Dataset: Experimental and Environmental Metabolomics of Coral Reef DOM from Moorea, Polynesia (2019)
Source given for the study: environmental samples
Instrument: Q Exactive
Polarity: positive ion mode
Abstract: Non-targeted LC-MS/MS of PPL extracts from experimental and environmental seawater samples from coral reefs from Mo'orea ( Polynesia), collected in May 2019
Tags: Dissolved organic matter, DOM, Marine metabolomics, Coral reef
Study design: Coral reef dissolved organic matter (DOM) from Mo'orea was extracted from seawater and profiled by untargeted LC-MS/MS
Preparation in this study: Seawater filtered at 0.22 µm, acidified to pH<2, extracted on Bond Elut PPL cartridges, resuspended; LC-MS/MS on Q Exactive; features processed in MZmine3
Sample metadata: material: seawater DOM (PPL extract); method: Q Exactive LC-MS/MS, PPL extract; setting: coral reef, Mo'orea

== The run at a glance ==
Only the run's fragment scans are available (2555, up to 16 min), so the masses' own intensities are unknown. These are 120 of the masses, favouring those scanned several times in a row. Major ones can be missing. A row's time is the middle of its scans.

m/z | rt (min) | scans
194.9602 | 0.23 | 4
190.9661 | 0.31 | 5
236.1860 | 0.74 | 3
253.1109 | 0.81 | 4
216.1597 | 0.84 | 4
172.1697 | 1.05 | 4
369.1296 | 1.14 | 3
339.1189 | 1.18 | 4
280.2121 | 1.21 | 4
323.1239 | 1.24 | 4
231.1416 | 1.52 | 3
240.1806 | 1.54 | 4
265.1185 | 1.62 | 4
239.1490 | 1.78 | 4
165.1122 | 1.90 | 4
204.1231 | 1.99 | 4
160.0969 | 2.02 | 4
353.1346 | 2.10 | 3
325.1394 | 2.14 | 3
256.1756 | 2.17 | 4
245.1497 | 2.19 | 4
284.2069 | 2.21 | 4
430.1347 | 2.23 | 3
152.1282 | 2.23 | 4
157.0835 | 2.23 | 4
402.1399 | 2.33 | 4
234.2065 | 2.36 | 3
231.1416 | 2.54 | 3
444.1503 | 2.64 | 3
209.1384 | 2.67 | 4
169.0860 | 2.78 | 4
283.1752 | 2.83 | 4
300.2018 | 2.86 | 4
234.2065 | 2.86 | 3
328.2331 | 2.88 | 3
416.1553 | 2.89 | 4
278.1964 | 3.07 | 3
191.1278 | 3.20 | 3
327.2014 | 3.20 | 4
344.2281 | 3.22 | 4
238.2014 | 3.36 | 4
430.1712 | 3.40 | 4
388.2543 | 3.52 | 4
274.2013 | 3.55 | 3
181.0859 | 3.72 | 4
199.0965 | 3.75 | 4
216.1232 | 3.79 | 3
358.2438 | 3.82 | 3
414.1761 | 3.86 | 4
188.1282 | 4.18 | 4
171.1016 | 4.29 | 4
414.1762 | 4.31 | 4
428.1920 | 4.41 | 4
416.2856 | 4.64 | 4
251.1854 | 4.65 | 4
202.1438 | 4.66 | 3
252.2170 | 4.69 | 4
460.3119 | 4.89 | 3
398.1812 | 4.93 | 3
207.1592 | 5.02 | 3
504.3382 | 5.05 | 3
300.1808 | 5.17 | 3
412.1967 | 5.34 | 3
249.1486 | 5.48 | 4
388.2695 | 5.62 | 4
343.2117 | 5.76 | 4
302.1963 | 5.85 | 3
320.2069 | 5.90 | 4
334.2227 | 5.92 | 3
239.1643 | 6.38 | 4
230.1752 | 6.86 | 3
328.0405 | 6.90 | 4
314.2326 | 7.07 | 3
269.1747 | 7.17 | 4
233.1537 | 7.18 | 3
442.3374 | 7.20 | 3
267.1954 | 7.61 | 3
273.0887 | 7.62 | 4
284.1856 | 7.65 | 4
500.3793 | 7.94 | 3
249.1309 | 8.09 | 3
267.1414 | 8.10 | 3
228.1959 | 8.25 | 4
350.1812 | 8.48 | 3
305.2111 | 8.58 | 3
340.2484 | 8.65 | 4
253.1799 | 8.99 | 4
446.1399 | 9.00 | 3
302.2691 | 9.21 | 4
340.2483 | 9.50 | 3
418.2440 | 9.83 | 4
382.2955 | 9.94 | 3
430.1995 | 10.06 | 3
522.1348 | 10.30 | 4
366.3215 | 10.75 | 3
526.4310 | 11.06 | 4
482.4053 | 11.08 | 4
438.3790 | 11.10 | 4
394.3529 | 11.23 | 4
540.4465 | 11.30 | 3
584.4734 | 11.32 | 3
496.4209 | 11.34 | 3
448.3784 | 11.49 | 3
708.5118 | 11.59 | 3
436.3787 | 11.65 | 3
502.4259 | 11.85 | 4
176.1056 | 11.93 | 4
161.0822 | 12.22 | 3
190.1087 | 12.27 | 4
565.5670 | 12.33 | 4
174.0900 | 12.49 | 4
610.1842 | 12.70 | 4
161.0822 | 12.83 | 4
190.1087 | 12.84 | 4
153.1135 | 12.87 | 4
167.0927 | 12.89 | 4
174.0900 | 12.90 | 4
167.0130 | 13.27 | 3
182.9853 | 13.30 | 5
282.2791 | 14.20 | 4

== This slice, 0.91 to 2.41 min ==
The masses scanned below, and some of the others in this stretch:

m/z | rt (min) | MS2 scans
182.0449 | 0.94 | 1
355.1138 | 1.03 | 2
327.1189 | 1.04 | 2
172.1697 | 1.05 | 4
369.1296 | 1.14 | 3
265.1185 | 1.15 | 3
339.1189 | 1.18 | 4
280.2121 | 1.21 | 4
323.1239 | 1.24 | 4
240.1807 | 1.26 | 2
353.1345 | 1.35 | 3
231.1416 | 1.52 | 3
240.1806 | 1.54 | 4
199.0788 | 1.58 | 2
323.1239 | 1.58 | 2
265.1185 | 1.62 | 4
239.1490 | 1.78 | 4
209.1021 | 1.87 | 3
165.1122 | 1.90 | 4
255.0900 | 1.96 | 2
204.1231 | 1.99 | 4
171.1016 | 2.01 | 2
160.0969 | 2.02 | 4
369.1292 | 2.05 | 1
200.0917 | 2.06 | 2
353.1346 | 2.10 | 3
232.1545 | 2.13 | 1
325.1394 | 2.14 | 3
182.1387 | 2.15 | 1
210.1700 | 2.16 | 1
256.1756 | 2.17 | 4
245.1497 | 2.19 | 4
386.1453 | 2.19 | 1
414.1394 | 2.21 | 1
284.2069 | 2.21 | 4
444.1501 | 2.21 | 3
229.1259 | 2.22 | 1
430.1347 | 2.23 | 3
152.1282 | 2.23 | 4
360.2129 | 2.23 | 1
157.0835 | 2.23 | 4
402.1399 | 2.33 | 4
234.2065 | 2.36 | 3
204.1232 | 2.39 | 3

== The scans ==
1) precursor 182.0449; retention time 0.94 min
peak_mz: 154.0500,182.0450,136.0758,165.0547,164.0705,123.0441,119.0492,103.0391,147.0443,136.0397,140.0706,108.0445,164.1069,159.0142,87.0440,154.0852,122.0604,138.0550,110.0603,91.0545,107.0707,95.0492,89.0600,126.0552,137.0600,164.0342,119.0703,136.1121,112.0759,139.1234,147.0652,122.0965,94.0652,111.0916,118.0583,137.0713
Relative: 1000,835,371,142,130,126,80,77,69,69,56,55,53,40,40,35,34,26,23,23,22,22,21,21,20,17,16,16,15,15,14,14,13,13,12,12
Mass differences fit CO to 154.0500. Ion C8H8NO4+, likely [M+H]+ of C8H7NO4; structure open.

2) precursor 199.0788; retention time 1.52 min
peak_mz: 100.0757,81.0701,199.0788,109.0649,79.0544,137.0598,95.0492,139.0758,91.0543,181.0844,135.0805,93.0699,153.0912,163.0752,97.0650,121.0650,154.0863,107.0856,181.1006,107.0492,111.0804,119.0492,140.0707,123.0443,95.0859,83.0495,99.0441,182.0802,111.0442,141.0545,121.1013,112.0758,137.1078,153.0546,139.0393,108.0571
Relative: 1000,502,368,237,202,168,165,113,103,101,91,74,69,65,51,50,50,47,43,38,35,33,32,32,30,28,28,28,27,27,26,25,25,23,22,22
Fragments with one fitting formula: 137.0598 C8H9O2+, 109.0649 C7H9O+, 95.0492 C6H7O+, 81.0701 C6H9+, 79.0544 C6H7+.

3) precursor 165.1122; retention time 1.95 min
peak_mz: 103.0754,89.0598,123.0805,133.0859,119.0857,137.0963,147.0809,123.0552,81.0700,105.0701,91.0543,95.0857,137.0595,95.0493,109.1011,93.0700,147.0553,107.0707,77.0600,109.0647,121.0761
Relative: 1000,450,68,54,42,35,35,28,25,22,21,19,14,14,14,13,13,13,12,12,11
Tentatively Triethylene glycol monomethyl ether, COCCOCCOCCO or a related isomer (C7H16O4, [M+H]+).
Ranked candidates for C7H16O4 [M+H]+:
Triethylene glycol monomethyl ether, COCCOCCOCCO 0.10
none of these 0.90

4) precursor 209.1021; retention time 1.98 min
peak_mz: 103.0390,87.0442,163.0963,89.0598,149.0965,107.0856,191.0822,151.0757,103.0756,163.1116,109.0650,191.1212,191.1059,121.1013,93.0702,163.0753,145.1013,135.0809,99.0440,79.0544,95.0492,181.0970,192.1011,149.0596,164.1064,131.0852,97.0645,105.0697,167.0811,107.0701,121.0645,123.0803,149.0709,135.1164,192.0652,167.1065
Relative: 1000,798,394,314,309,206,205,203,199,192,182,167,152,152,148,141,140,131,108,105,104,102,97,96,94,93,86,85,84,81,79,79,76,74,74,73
Composition C8H17O6+; not identified further.

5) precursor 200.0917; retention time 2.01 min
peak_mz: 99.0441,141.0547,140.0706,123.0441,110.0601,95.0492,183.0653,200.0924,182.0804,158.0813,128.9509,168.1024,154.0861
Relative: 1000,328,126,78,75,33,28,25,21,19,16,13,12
Composition C9H14NO4+; not identified further.

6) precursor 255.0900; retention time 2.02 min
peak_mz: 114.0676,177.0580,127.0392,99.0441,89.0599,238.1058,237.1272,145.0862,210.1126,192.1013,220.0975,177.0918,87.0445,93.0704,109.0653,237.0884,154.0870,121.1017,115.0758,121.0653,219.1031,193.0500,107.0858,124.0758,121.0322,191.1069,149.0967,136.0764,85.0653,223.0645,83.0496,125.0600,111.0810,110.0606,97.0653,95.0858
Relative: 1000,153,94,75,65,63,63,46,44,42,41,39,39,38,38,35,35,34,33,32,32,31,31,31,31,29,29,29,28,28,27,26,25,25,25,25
Fragments with one fitting formula: 99.0441 C5H7O2+, 89.0599 C4H9O2+. Tentative formulas, best first: C9H19O6S+ 0.09.

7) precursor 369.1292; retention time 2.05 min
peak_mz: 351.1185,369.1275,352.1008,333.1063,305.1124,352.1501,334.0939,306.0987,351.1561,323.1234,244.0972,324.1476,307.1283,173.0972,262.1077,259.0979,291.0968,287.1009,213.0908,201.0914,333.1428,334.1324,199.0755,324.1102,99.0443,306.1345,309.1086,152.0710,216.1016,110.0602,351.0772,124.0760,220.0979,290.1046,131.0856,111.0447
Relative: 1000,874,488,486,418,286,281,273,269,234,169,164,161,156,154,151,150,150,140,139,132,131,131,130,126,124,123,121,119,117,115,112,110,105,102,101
Mass differences fit H2O to 351.1185, CH2O2 to 323.1234, C2H4O2 to 309.1086, CH2O2 + H2O to 305.1124. Composition C16H21N2O8+; not identified further. This scan alone may not settle the call.

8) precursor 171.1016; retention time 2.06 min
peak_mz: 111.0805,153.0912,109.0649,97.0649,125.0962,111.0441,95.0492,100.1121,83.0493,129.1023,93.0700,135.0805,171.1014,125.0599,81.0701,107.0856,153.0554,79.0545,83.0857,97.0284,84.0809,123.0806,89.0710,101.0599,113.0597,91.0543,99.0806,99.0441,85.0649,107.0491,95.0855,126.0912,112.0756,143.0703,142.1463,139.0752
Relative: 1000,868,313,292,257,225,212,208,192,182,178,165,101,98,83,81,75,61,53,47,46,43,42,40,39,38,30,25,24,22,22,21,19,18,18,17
Mass differences fit H2O to 153.0912, 2 H2O to 135.0805, CH2O2 to 125.0962, C2H4O2 to 111.0805. Fragments with one fitting formula: 153.0912 C9H13O2+, 125.0962 C8H13O+, 111.0805 C7H11O+, 109.0649 C7H9O+, 97.0649 C6H9O+.

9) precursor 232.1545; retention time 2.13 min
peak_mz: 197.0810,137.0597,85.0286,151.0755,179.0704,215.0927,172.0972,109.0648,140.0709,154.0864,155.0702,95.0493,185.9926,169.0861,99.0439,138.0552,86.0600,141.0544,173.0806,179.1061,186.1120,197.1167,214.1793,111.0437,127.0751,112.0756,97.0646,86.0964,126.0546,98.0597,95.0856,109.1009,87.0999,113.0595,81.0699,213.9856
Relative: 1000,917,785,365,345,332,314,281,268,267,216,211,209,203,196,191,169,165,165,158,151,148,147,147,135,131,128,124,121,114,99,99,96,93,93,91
Mass differences fit H2O + NH3 to 197.1167, C2H6O to 186.1120, C3H9N to 173.0806, C6H10O4 to 86.0964. Composition C11H22NO4+; not identified further.

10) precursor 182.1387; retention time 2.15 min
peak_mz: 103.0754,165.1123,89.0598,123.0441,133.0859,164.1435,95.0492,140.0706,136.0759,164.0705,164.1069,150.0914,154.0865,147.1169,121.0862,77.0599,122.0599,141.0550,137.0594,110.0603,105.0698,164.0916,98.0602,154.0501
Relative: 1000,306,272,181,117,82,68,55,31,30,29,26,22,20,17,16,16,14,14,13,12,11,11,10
Mass differences fit NH3 to 165.1123. Likely Triethylene glycol monomethyl ether, COCCOCCOCCO (C7H16O4, [M+NH4]+). Likely class: Organooxygen compounds.
Ranked candidates for C7H16O4 [M+NH4]+:
Triethylene glycol monomethyl ether, COCCOCCOCCO 0.79
none of these 0.21

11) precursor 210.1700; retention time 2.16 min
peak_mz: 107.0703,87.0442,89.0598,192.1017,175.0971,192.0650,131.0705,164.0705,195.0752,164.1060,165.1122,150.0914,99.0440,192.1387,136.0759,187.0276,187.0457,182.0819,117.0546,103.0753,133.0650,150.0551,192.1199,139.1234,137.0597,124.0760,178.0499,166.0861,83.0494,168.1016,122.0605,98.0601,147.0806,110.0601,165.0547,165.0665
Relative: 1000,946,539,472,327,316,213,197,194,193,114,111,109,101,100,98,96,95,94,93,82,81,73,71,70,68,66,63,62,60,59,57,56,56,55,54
Mass differences fit C2H7N to 165.1122. Best ion formula, uncertain: C9H24NO4+.

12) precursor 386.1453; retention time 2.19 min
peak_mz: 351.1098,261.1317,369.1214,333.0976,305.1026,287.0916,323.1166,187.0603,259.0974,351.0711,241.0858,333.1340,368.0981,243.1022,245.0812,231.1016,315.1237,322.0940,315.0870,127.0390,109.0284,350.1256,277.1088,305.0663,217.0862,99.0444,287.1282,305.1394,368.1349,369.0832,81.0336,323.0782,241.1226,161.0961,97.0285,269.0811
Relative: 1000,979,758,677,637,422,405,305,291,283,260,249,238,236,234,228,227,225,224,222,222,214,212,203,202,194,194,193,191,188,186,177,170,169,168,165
Mass differences fit H2O to 368.1349. Ion C17H24NO9+, likely [M+NH4]+ of C17H20O9; structure open.

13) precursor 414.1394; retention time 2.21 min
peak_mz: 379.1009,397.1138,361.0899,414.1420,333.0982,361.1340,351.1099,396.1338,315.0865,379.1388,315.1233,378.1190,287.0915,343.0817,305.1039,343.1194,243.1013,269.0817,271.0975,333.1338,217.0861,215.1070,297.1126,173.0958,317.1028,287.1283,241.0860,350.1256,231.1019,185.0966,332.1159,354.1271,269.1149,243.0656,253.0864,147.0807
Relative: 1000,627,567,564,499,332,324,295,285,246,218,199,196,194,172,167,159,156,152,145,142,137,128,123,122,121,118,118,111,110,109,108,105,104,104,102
Mass differences fit NH3 to 397.1138, 2 H2O to 378.1190. Ion C18H24NO10+, likely [M+NH4]+ of C18H20O10; structure open.

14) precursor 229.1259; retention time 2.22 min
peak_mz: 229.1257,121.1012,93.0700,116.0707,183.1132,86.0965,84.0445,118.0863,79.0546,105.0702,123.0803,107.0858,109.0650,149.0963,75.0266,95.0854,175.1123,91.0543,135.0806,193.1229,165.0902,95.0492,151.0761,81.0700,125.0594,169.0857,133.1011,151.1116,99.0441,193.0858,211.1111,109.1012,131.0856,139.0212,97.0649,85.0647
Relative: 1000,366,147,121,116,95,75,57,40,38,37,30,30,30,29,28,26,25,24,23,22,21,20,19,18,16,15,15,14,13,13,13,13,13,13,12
Fragments with one fitting formula: 121.1012 C9H13+, 118.0863 C5H12NO2+, 116.0707 C5H10NO2+, 93.0700 C7H9+, 79.0546 C6H7+.

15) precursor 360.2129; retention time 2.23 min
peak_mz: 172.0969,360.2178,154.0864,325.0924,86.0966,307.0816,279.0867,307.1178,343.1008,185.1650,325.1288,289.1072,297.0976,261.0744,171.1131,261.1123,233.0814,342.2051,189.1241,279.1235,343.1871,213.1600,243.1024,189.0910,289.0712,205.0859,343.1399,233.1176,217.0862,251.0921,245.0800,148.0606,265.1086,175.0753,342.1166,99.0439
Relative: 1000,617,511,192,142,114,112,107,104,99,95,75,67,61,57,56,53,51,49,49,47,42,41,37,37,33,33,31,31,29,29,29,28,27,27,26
Fragments with one fitting formula: 172.0969 C8H14NO3+, 171.1131 C8H15N2O2+, 154.0864 C8H12NO2+, 86.0966 C5H12N+. Tentative formulas, best first: C16H30N3O6+ 0.87. If right, neutral C16H29N3O6, [M+H]+.

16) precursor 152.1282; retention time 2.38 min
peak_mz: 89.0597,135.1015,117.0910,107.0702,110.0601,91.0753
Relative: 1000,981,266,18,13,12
Mass differences fit NH3 to 135.1015, H2O + NH3 to 117.0910. Likely 2-(2-Ethoxyethoxy)ethanol, CCOCCOCCO (C6H14O3, [M+NH4]+). Likely class: Organooxygen compounds.
Ranked candidates for C6H14O3 [M+NH4]+:
2-(2-Ethoxyethoxy)ethanol, CCOCCOCCO 0.77
none of these 0.23

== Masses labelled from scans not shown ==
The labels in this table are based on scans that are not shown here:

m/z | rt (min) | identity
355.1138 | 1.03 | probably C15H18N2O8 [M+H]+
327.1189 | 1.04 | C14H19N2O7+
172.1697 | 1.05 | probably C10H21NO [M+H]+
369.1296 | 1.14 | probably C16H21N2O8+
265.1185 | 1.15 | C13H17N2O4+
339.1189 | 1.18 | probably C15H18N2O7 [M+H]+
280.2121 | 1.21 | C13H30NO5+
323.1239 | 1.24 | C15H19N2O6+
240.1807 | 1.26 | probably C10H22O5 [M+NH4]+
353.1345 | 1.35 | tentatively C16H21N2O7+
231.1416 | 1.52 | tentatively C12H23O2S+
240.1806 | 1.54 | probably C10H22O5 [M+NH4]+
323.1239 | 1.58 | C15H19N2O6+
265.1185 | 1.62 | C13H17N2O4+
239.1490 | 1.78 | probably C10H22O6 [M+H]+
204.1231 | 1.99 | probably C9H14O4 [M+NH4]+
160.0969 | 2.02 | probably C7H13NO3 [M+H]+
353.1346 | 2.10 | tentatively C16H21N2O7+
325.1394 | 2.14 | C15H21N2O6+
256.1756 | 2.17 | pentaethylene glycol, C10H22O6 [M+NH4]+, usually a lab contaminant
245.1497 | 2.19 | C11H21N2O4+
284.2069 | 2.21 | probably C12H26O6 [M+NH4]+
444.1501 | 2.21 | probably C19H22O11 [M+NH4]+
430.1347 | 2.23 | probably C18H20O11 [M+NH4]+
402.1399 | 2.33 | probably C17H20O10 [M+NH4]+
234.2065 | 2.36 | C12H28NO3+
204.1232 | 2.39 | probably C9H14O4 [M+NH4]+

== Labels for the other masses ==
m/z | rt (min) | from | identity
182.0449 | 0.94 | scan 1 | probably C8H7NO4 [M+H]+
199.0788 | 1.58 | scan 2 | unlabelled
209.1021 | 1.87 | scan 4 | C8H17O6+
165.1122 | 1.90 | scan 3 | tentatively Triethylene glycol monomethyl ether or an isomer, C7H16O4 [M+H]+, usually a lab contaminant
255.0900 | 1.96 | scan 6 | unlabelled
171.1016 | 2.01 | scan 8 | unlabelled
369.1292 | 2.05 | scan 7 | probably C16H21N2O8+
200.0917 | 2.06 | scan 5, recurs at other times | C9H14NO4+ (perhaps background, or a peak's tail)
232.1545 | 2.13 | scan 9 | C11H22NO4+
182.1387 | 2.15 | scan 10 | likely Triethylene glycol monomethyl ether, C7H16O4 [M+NH4]+, usually a lab contaminant
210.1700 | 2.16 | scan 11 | tentatively C9H24NO4+
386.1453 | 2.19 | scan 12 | probably C17H20O9 [M+NH4]+
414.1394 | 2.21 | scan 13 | probably C18H20O10 [M+NH4]+
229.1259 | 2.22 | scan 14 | unlabelled
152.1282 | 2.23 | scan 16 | likely 2-(2-Ethoxyethoxy)ethanol, C6H14O3 [M+NH4]+, usually a lab contaminant
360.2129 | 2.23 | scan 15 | unlabelled
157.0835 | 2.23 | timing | probably [M+Na]+ of the molecule that gives 152.1282 (likely 2-(2-Ethoxyethoxy)ethanol), usually a lab contaminant

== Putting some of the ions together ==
- At 2.23 min, 2 masses probably come from one molecule, likely 2-(2-Ethoxyethoxy)ethanol (C6H14O3), usually a lab contaminant: 152.1282 [M+NH4]+ and 157.0835 [M+Na]+.